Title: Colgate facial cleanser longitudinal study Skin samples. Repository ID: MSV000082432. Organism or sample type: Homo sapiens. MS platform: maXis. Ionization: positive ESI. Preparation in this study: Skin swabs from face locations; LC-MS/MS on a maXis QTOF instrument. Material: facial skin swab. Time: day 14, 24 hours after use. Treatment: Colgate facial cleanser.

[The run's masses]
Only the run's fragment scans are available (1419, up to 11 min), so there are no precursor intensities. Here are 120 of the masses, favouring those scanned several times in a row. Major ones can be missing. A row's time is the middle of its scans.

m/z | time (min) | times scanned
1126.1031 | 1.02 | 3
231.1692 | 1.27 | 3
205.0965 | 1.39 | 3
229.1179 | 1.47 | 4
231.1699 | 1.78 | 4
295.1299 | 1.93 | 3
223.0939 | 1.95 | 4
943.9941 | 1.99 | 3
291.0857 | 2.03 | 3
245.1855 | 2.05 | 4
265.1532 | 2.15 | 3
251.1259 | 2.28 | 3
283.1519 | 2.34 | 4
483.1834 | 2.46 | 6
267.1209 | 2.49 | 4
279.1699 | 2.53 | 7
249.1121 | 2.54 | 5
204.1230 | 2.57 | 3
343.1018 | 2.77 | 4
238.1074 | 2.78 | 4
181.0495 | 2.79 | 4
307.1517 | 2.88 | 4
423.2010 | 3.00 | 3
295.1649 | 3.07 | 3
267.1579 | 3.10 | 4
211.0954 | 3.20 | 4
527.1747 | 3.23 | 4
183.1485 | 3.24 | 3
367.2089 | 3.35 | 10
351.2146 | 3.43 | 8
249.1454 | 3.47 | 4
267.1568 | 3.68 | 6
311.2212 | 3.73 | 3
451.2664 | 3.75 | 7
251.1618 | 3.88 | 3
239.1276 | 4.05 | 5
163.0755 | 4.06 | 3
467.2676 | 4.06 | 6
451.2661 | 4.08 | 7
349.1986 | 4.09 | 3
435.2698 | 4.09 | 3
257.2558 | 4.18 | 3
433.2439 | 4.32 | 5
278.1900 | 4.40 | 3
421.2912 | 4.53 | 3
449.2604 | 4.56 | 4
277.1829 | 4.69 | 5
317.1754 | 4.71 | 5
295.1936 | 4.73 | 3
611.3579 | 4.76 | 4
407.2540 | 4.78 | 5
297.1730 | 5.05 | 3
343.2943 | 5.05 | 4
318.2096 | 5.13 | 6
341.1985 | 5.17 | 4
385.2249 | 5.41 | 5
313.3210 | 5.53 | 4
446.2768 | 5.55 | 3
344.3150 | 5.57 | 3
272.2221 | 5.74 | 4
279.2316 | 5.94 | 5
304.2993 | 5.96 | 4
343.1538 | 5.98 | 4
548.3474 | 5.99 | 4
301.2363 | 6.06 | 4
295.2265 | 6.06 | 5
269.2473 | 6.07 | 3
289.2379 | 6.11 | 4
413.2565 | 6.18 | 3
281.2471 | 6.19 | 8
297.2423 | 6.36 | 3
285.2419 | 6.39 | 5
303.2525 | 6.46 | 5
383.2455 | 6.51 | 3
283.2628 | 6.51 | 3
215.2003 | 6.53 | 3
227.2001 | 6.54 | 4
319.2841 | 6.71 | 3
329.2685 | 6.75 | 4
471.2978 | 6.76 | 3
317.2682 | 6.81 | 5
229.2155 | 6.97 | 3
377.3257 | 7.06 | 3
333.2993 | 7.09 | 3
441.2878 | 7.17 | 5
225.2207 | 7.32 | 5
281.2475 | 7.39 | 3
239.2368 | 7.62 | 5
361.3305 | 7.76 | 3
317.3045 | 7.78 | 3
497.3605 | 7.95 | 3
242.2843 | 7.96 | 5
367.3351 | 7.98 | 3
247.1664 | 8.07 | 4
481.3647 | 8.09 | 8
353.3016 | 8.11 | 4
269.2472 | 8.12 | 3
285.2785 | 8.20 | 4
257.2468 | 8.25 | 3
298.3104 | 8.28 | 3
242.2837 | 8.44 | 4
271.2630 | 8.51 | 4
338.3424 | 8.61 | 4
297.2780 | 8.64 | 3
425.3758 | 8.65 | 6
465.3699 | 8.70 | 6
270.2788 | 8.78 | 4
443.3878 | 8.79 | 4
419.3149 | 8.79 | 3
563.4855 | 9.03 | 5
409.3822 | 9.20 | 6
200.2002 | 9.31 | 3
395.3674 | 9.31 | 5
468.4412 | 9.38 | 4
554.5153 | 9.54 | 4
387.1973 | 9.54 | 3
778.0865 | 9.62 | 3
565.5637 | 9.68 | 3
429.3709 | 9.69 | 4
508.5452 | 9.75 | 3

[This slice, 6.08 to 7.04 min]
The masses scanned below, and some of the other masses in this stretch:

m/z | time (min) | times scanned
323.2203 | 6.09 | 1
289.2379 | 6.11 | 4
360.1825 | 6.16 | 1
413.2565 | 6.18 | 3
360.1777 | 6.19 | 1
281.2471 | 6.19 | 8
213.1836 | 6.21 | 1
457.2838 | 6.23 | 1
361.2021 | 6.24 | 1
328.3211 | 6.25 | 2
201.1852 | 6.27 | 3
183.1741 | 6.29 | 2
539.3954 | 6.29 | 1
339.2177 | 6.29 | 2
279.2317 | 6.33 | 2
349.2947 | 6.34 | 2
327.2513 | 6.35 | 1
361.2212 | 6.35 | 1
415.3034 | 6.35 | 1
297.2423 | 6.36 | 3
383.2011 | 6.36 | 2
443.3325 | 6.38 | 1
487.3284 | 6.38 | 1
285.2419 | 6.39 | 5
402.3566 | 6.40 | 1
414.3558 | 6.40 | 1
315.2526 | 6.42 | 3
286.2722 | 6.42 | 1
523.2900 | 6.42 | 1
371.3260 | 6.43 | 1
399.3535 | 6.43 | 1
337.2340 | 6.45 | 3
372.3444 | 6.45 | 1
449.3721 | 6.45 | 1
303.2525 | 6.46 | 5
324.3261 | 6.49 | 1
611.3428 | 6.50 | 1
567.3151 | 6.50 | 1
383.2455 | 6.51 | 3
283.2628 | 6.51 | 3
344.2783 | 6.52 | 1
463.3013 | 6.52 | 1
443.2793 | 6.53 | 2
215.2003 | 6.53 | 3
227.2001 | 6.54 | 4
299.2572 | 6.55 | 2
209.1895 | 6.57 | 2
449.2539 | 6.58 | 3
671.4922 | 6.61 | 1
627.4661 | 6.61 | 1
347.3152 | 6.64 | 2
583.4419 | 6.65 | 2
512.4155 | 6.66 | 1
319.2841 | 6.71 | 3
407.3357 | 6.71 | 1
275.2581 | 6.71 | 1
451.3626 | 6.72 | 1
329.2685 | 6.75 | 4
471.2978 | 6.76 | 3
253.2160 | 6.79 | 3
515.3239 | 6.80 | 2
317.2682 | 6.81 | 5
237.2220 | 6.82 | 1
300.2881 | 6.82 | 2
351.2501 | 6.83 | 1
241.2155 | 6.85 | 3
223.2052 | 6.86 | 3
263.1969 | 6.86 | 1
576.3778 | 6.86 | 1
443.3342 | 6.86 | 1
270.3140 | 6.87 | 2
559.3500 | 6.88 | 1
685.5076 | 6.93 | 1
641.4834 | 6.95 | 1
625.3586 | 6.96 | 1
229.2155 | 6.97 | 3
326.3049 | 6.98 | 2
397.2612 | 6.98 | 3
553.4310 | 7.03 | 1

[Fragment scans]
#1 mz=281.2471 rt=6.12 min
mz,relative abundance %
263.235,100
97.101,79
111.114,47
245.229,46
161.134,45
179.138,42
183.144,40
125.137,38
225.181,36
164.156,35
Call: A weak lead: FA 18:2, C18H32O2, [M+H]+. Some main peaks are unassigned, so the spectrum may be mixed.

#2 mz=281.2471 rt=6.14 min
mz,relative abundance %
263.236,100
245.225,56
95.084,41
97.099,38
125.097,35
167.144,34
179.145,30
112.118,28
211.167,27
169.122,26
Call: Ion formula C18H33O2+; adduct and structure open. Some main peaks are unassigned, so the spectrum may be mixed.

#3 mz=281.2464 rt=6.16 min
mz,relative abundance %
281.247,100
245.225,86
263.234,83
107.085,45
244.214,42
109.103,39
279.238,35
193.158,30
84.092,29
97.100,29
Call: Ion formula C18H33O2+; adduct and structure open.

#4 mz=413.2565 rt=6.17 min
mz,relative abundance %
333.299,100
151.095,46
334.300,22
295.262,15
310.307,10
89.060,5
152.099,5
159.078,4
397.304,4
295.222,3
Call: Tentatively 2-[2-(2-tridecoxyethoxy)ethoxy]ethyl hydrogen sulfate, CCCCCCCCCCCCCOCCOCCOCCOS(=O)(=O)O or a related isomer (C19H40O7S, [M+H]+). A better scan would help confirm this.
Fragment ions: 333.299 = C19H41O4+; 151.095 = C6H15O4+; 89.060 = C4H9O2+

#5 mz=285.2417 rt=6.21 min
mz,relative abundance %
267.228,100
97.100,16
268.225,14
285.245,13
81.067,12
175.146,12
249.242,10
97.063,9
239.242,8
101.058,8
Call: Ion formula probably C17H33O3+. A better scan would help confirm this.

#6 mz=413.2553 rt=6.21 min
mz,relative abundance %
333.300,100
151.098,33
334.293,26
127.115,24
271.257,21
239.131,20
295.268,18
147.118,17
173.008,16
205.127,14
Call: Ion formula C19H41O7S+; adduct and structure open. A better scan would help confirm this.

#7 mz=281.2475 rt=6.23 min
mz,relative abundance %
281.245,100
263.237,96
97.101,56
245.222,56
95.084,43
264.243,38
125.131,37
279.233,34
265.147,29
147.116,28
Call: Ion formula C18H33O2+; adduct and structure open.

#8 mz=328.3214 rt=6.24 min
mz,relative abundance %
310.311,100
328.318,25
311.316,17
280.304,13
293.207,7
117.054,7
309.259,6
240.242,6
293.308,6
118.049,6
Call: Ion formula probably C20H42NO2+.
Candidates for C20H41NO2 [M+H]+, with the chance of each: N,N-Dimethylsphingosine, CCCCCCCCCCCCCC=CC(O)C(CO)N(C)C: 0.17; 6-(tetradecylamino)hexanoic acid, CCCCCCCCCCCCCCNCCCCCC(=O)O: 0.08; NAE 18:0, CCCCCCCCCCCCCCCCCC(=O)NCCO: 0.04; other: 0.71
Fragment ions: 328.318 = C20H42NO2+ (precursor); 310.311 = C20H40NO+

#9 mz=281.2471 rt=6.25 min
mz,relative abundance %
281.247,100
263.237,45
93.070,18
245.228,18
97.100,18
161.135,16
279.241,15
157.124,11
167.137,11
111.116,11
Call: Ion formula C18H33O2+; adduct and structure open.

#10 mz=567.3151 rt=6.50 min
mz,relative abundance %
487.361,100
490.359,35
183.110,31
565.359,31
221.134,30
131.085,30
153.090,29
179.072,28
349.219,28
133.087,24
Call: Ion formula probably C25H52NaO10S+. The call may need more than this one scan.

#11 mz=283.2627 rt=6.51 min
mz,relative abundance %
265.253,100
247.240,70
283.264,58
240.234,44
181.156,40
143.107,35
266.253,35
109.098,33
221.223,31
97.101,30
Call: Ion formula C18H35O2+; adduct and structure open.

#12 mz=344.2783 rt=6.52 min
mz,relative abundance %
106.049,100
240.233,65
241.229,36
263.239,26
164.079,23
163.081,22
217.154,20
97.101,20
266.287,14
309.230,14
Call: Ion formula probably C19H38NO4+.

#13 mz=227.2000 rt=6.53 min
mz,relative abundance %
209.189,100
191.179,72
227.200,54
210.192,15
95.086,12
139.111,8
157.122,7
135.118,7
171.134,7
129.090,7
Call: Tentatively delta-Tetradecalactone, CCCCCCCCCC1CCCC(=O)O1 or a related isomer (C14H26O2, [M+H]+). Likely class: Lactones.
Candidates for C14H26O2 [M+H]+, with the chance of each: delta-Tetradecalactone, CCCCCCCCCC1CCCC(=O)O1: 0.36; gamma-Tetradecalactone, CCCCCCCCCCC1CCC(=O)O1: 0.07; 8-heptyloxocan-2-one, CCCCCCCC1CCCCCC(=O)O1: 0.04; other: 0.53
Fragment ions: 227.200 = C14H27O2+ (precursor); 209.189 = C14H25O+; 191.179 = C14H23+; 157.122 = C9H17O2+; 139.111 = C9H15O+; 129.090 = C7H13O2+; 95.086 = C7H11+

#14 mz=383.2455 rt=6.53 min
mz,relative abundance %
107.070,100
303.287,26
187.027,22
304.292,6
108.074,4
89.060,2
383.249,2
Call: [M+H]+ of C18H38O6S; probably 2-(2-tetradecoxyethoxy)ethyl hydrogen sulfate, CCCCCCCCCCCCCCOCCOCCOS(=O)(=O)O or a near isomer. Likely class: Organic sulfuric acids and derivatives.
Fragment ions: 383.249 = C18H39O6S+ (precursor); 303.287 = C18H39O3+; 187.027 = C4H11O6S+; 107.070 = C4H11O3+

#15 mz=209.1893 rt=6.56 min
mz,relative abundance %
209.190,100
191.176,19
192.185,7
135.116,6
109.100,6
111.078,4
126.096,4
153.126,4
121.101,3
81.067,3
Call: Appears at about the same time as scan 13, and together they fit one molecule, C14H26O2, as [M+H]+ there and [M+H-H2O]+ here. The ion is then C14H25O+.

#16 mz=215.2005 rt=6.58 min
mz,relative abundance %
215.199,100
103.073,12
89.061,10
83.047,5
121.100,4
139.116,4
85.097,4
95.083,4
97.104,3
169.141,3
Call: Likely formula C13H26O2 ([M+H]+, ion C13H27O2+).

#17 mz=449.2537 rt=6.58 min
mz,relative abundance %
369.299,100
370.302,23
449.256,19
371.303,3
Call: [M+Na]+ of C20H42O7S; probably 2-[2-(2-tetradecoxyethoxy)ethoxy]ethyl hydrogen sulfate, CCCCCCCCCCCCCCOCCOCCOCCOS(=O)(=O)O or a near isomer. Likely class: Organic sulfuric acids and derivatives.
Fragment ions: 449.256 = C20H42NaO7S+ (precursor); 369.299 = C20H42NaO4+

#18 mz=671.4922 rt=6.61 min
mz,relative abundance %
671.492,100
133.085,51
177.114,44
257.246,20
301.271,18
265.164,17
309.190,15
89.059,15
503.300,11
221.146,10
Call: Likely formula C34H70O12 ([M+H]+, ion C34H71O12+). Likely class: Organooxygen compounds.
Candidates for C34H70O12 [M+H]+, with the chance of each: CCCCCCCCCCCCOCCOCCOCCOCCOCCOCCOCCOCCOCCOCCOCCO: 0.38; other: 0.62
Fragment ions: 671.492 = C34H71O12+ (precursor); 309.190 = C14H29O7+; 301.271 = C18H37O3+; 265.164 = C12H25O6+; 257.246 = C16H33O2+; 133.085 = C6H13O3+; 89.059 = C4H9O2+

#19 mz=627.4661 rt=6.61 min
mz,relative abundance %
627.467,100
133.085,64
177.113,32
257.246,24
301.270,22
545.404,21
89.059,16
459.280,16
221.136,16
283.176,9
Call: Likely formula C32H66O11 ([M+H]+, ion C32H67O11+). Likely class: Organooxygen compounds.
Candidates for C32H66O11 [M+H]+, with the chance of each: CCCCCCCCCCCCOCCOCCOCCOCCOCCOCCOCCOCCOCCOCCO: 0.46; other: 0.54
Fragment ions: 627.467 = C32H67O11+ (precursor); 545.404 = C30H57O8+; 459.280 = C20H43O11+; 283.176 = C12H27O7+; 257.246 = C16H33O2+; 177.113 = C8H17O4+; 133.085 = C6H13O3+; 89.059 = C4H9O2+

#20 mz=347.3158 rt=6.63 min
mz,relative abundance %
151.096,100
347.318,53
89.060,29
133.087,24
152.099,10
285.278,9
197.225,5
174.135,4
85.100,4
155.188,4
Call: Tentatively 2-[2-(2-tetradecoxyethoxy)ethoxy]ethanol, CCCCCCCCCCCCCCOCCOCCOCCO or a related isomer (C20H42O4, [M+H]+). Likely class: Organooxygen compounds.
Candidates for C20H42O4 [M+H]+, with the chance of each: 2-[2-(2-tetradecoxyethoxy)ethoxy]ethanol, CCCCCCCCCCCCCCOCCOCCOCCO: 0.41; other: 0.59
Fragment ions: 347.318 = C20H43O4+ (precursor); 285.278 = C18H37O2+; 197.225 = C14H29+; 151.096 = C6H15O4+

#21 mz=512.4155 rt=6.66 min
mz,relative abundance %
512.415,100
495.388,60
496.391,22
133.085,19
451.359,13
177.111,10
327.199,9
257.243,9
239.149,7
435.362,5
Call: Tentatively Dodecylheptaglycol, CCCCCCCCCCCCOCCOCCOCCOCCOCCOCCOCCO or a related isomer (C26H54O8, [M+NH4]+). Likely class: Organooxygen compounds.
Candidates for C26H54O8 [M+NH4]+, with the chance of each: Dodecylheptaglycol, CCCCCCCCCCCCOCCOCCOCCOCCOCCOCCOCCO: 0.42; other: 0.58
Fragment ions: 495.388 = C26H55O8+; 451.359 = C24H51O7+; 327.199 = C14H31O8+; 239.149 = C10H23O6+; 177.111 = C8H17O4+; 133.085 = C6H13O3+

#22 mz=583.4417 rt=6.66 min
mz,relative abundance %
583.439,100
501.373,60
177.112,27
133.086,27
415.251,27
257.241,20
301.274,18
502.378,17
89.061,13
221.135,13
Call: Ion formula C30H63O10+; adduct and structure open. A better scan would help confirm this.

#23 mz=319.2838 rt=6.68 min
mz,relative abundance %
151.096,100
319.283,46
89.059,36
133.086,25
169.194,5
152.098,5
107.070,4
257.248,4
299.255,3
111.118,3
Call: Likely formula C18H38O4 ([M+H]+, ion C18H39O4+). Likely class: Organooxygen compounds.
Fragment ions: 319.283 = C18H39O4+ (precursor); 169.194 = C12H25+; 151.096 = C6H15O4+

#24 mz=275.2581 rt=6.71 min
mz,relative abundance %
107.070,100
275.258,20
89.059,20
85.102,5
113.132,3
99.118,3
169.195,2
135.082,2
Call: [M+H]+ of C16H34O3; probably 2-(2-dodecoxyethoxy)ethanol, CCCCCCCCCCCCOCCOCCO or a near isomer. Likely class: Organooxygen compounds.
Fragment ions: 275.258 = C16H35O3+ (precursor); 107.070 = C4H11O3+; 85.102 = C6H13+

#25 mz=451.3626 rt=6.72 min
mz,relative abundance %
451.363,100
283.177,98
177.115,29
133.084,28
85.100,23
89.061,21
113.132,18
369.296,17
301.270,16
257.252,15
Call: Likely formula C24H50O7 ([M+H]+, ion C24H51O7+). Likely class: Organooxygen compounds.
Fragment ions: 451.363 = C24H51O7+ (precursor); 283.177 = C12H27O7+; 113.132 = C8H17+; 85.100 = C6H13+

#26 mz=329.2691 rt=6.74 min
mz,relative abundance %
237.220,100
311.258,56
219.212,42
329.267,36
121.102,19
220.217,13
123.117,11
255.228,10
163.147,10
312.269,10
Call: Likely the lipid MG 16:1 (C19H36O4, [M+H]+).
Fragment ions: 329.267 = C19H37O4+ (precursor); 311.258 = C19H35O3+; 237.220 = C16H29O+; 219.212 = C16H27+; 163.147 = C12H19+; 123.117 = C9H15+; 121.102 = C9H13+

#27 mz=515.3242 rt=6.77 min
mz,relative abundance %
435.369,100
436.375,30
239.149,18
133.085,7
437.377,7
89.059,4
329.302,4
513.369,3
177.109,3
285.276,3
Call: Tentatively CCCCCCCCCCCCCCOCCOCCOCCOCCOCCOS(=O)(=O)O or a related isomer (C24H50O9S, [M+H]+). Likely class: Organic sulfuric acids and derivatives.
Fragment ions: 435.369 = C24H51O6+; 239.149 = C10H23O6+; 133.085 = C6H13O3+

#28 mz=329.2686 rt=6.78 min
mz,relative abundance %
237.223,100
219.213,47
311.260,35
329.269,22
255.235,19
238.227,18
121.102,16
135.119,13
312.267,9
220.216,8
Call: Likely the lipid MG 16:1 (C19H36O4, [M+H]+).

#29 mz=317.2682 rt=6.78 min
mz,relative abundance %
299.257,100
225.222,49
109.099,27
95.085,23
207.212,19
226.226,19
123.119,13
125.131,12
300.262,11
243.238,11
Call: Likely the lipid MG 15:0 (C18H36O4, [M+H]+).
Fragment ions: 299.257 = C18H35O3+; 225.222 = C15H29O+; 207.212 = C15H27+; 125.131 = C9H17+; 95.085 = C7H11+

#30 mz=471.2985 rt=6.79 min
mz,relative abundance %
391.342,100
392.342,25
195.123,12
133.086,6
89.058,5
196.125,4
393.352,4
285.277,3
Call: [M+H]+ of C22H46O8S; probably CCCCCCCCCCCCCCOCCOCCOCCOCCOS(=O)(=O)O or a near isomer. Likely class: Organic sulfuric acids and derivatives.
Fragment ions: 391.342 = C22H47O5+; 195.123 = C8H19O5+; 133.086 = C6H13O3+; 89.058 = C4H9O2+

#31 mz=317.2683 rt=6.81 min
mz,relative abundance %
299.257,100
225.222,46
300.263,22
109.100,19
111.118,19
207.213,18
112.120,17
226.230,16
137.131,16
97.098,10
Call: Likely the lipid MG 15:0 (C18H36O4, [M+H]+).
Fragment ions: 299.257 = C18H35O3+; 225.222 = C15H29O+; 137.131 = C10H17+; 111.118 = C8H15+

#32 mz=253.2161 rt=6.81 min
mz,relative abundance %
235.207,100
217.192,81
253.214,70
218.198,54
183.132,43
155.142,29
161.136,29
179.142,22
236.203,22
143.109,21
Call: Ion formula C16H29O2+; adduct and structure open. A better scan would help confirm this.

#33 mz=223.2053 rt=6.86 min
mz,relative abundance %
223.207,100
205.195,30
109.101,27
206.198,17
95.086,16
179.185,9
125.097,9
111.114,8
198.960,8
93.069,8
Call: Likely formula C15H26O ([M+H]+, ion C15H27O+).
Candidates for C15H26O [M+H]+, with the chance of each: Guaiol(-), CC1CCC(C(C)(C)O)CC2=C1CCC2C: 0.34; Bisabolol, CC(C)=CCCC(C)(O)C1CC=C(C)CC1: 0.17; Globulol, CC1CCC2C1C1C(CCC2(C)O)C1(C)C: 0.10; alpha-Caryophyllene alcohol, CC1(C)CC2C(C1)C1(C)CCCC2(C)C1O: 0.05; other: 0.34
Fragment ions: 223.207 = C15H27O+ (precursor); 205.195 = C15H25+; 109.101 = C8H13+; 95.086 = C7H11+; 93.069 = C7H9+

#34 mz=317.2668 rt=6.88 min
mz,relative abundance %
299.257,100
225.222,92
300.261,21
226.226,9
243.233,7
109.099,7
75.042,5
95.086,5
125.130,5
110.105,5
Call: Likely the lipid MG 15:0 (C18H36O4, [M+H]+).
Fragment ions: 299.257 = C18H35O3+; 243.233 = C15H31O2+; 225.222 = C15H29O+; 95.086 = C7H11+

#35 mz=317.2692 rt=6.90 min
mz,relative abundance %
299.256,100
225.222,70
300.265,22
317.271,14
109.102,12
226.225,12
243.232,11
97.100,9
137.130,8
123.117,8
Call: Likely the lipid MG 15:0 (C18H36O4, [M+H]+).
Fragment ions: 317.271 = C18H37O4+ (precursor); 299.256 = C18H35O3+; 243.232 = C15H31O2+; 225.222 = C15H29O+; 123.117 = C9H15+; 109.102 = C8H13+; 97.100 = C7H13+

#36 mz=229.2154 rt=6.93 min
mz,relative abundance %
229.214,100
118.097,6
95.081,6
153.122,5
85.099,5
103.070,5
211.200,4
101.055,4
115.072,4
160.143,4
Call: Ion formula C14H29O2+; adduct and structure open. A better scan would help confirm this.

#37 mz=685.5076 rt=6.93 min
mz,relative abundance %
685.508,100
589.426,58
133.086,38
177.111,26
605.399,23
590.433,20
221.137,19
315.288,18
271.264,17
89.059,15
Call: Likely formula C35H72O12 ([M+H]+, ion C35H73O12+). Likely class: Organooxygen compounds.
Candidates for C35H72O12 [M+H]+, with the chance of each: CCCCCCCCCCCCCOCCOCCOCCOCCOCCOCCOCCOCCOCCOCCOCCO: 0.20; CC(C)CCCCCCCCCCOCCOCCOCCOCCOCCOCCOCCOCCOCCOCCOCCO: 0.04; other: 0.76
Fragment ions: 685.508 = C35H73O12+ (precursor); 589.426 = C32H61O9+; 315.288 = C19H39O3+; 271.264 = C17H35O2+; 221.137 = C10H21O5+; 177.111 = C8H17O4+; 133.086 = C6H13O3+; 89.059 = C4H9O2+

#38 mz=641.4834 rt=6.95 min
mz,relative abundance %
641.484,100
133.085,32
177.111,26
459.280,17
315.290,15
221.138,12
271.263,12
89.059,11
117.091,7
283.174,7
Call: Likely formula C33H68O11 ([M+H]+, ion C33H69O11+). Likely class: Organooxygen compounds.
Candidates for C33H68O11 [M+H]+, with the chance of each: C13-Alcohol-10-ethoxylate, CCCCCCCCCCCCCOCCOCCOCCOCCOCCOCCOCCOCCOCCOCCO: 0.24; CC(C)CCCCCCCCCCOCCOCCOCCOCCOCCOCCOCCOCCOCCOCCO: 0.06; other: 0.70
Fragment ions: 641.484 = C33H69O11+ (precursor); 459.280 = C20H43O11+; 315.290 = C19H39O3+; 283.174 = C12H27O7+; 271.263 = C17H35O2+; 221.138 = C10H21O5+; 177.111 = C8H17O4+; 133.085 = C6H13O3+; 117.091 = C6H13O2+; 89.059 = C4H9O2+

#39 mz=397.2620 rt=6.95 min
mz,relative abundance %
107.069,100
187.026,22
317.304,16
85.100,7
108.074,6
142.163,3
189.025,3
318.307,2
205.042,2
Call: Tentatively 2-(2-pentadecoxyethoxy)ethyl hydrogen sulfate, CCCCCCCCCCCCCCCOCCOCCOS(=O)(=O)O or a related isomer (C19H40O6S, [M+H]+).
Fragment ions: 317.304 = C19H41O3+; 187.026 = C4H11O6S+; 107.069 = C4H11O3+; 85.100 = C6H13+

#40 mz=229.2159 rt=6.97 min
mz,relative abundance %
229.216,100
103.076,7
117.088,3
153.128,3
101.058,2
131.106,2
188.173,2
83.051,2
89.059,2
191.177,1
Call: Likely formula C14H28O2 ([M+H]+, ion C14H29O2+).

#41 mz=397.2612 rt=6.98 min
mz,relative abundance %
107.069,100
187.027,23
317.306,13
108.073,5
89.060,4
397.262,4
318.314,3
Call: Tentatively 2-(2-pentadecoxyethoxy)ethyl hydrogen sulfate, CCCCCCCCCCCCCCCOCCOCCOS(=O)(=O)O or a related isomer (C19H40O6S, [M+H]+).
Fragment ions: 397.262 = C19H41O6S+ (precursor); 317.306 = C19H41O3+; 187.027 = C4H11O6S+; 107.069 = C4H11O3+; 89.060 = C4H9O2+

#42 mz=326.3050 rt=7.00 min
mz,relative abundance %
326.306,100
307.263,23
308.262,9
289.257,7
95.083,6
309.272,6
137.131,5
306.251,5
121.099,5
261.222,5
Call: Ion formula C20H40NO2+; adduct and structure open.

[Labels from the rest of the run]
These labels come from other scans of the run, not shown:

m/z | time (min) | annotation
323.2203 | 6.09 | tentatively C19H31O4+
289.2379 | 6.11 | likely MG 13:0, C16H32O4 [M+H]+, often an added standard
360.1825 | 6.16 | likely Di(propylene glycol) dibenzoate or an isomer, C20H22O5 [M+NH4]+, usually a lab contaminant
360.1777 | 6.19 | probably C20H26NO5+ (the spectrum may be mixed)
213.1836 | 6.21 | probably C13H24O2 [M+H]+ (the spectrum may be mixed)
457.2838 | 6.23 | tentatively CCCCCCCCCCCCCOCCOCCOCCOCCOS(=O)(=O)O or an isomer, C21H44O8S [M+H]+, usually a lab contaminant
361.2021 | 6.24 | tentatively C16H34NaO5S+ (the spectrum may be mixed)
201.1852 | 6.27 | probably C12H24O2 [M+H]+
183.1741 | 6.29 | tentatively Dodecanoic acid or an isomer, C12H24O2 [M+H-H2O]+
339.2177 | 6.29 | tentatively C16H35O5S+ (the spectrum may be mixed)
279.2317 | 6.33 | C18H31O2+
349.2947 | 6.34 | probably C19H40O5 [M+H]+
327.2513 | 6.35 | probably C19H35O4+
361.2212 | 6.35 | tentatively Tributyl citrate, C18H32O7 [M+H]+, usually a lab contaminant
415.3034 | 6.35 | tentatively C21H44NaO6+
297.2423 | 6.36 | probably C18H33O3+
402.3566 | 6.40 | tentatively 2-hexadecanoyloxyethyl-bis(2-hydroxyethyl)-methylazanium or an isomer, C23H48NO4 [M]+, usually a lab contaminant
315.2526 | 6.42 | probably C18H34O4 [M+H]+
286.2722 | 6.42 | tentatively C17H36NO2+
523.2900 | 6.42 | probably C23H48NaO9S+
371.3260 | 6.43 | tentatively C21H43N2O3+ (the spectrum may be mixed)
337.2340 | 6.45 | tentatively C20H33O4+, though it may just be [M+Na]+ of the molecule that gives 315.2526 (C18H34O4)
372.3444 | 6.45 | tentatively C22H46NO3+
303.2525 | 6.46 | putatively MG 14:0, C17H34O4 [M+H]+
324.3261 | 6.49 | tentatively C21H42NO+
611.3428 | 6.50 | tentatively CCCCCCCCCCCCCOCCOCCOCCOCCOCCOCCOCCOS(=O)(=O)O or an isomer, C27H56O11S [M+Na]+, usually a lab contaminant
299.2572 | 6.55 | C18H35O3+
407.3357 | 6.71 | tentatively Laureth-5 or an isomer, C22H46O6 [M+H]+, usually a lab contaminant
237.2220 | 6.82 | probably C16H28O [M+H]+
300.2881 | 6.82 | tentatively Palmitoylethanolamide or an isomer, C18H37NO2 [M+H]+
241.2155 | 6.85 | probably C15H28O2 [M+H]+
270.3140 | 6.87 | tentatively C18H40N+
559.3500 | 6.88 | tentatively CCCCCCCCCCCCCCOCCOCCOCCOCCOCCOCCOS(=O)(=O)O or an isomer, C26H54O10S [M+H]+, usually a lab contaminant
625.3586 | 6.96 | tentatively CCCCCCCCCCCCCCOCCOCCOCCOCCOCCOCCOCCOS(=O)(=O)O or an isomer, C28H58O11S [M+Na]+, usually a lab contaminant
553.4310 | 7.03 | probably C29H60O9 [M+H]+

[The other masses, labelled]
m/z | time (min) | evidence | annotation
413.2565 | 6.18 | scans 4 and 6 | tentatively 2-[2-(2-tridecoxyethoxy)ethoxy]ethyl hydrogen sulfate or an isomer, C19H40O7S [M+H]+, usually a lab contaminant
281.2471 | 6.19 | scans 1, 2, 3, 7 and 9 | tentatively FA 18:2, C18H32O2 [M+H]+ (the spectrum may be mixed)
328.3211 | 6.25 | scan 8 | tentatively C20H42NO2+
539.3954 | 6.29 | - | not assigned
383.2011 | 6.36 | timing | probably [M+Na]+ of the molecule that gives 361.2212 (tentatively Tributyl citrate), usually a lab contaminant
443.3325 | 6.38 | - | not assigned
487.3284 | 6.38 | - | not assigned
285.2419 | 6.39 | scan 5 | tentatively C17H33O3+
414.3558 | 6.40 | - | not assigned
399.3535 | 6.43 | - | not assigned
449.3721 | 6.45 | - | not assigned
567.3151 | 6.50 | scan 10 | tentatively C25H52NaO10S+
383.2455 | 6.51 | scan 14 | likely 2-(2-tetradecoxyethoxy)ethyl hydrogen sulfate or an isomer, C18H38O6S [M+H]+, usually a lab contaminant
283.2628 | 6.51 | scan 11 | probably C18H35O2+
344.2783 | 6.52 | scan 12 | tentatively C19H38NO4+
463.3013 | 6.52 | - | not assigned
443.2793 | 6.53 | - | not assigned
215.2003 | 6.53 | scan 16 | probably C13H26O2 [M+H]+
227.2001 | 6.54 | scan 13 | tentatively delta-Tetradecalactone or an isomer, C14H26O2 [M+H]+
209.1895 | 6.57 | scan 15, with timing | probably [M+H-H2O]+ of the molecule that gives 227.2001 (tentatively delta-Tetradecalactone or an isomer)
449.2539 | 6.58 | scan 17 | likely 2-[2-(2-tetradecoxyethoxy)ethoxy]ethyl hydrogen sulfate or an isomer, C20H42O7S [M+Na]+, usually a lab contaminant
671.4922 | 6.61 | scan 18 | probably C34H70O12 [M+H]+
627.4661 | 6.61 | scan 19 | probably C32H66O11 [M+H]+
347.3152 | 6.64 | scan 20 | tentatively 2-[2-(2-tetradecoxyethoxy)ethoxy]ethanol or an isomer, C20H42O4 [M+H]+, usually a lab contaminant
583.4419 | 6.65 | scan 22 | probably C30H63O10+
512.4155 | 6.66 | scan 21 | tentatively Dodecylheptaglycol or an isomer, C26H54O8 [M+NH4]+, usually a lab contaminant
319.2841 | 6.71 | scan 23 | probably C18H38O4 [M+H]+
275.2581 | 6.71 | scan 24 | likely 2-(2-dodecoxyethoxy)ethanol or an isomer, C16H34O3 [M+H]+, usually a lab contaminant
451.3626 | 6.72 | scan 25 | probably C24H50O7 [M+H]+
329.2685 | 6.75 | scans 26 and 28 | likely MG 16:1, C19H36O4 [M+H]+
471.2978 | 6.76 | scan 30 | likely CCCCCCCCCCCCCCOCCOCCOCCOCCOS(=O)(=O)O or an isomer, C22H46O8S [M+H]+, usually a lab contaminant
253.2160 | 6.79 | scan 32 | probably C16H29O2+
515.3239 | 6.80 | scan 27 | tentatively CCCCCCCCCCCCCCOCCOCCOCCOCCOCCOS(=O)(=O)O or an isomer, C24H50O9S [M+H]+, usually a lab contaminant
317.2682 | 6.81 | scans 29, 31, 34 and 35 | likely MG 15:0, C18H36O4 [M+H]+
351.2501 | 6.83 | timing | probably [M+Na]+ of the molecule that gives 329.2685 (likely MG 16:1)
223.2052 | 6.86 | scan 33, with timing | probably [M+H-H2O]+ of the molecule that gives 241.2155 (C15H28O2)
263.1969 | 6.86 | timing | probably [M+Na]+ of the molecule that gives 241.2155 (C15H28O2)
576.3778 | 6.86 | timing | probably [M+NH4]+ of the molecule that gives 559.3500 (tentatively CCCCCCCCCCCCCCOCCOCCOCCOCCOCCOCCOS(=O)(=O)O or an isomer), usually a lab contaminant
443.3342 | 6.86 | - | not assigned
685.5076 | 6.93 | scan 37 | probably C35H72O12 [M+H]+
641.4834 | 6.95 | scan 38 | probably C33H68O11 [M+H]+
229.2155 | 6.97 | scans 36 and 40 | probably C14H28O2 [M+H]+
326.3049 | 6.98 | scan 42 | probably C20H40NO2+
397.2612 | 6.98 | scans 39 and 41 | tentatively 2-(2-pentadecoxyethoxy)ethyl hydrogen sulfate or an isomer, C19H40O6S [M+H]+, usually a lab contaminant

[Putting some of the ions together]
- At 6.35 min, 2 masses probably come from one molecule, tentatively Tributyl citrate (C18H32O7), usually a lab contaminant: 361.2212 [M+H]+ and 383.2011 [M+Na]+.
- At 6.54 min, 2 masses probably come from one molecule, tentatively delta-Tetradecalactone or an isomer (C14H26O2): 227.2001 [M+H]+ and 209.1895 [M+H-H2O]+.
- At 6.75 min, 2 masses probably come from one molecule, likely MG 16:1 (C19H36O4): 329.2685 [M+H]+ and 351.2501 [M+Na]+.
- At 6.85 min, 3 masses probably come from one molecule, C15H28O2: 241.2155 [M+H]+, 263.1969 [M+Na]+ and 223.2052 [M+H-H2O]+.
- At 6.88 min, 2 masses probably come from one molecule, tentatively CCCCCCCCCCCCCCOCCOCCOCCOCCOCCOCCOS(=O)(=O)O or an isomer (C26H54O10S), usually a lab contaminant: 559.3500 [M+H]+ and 576.3778 [M+NH4]+.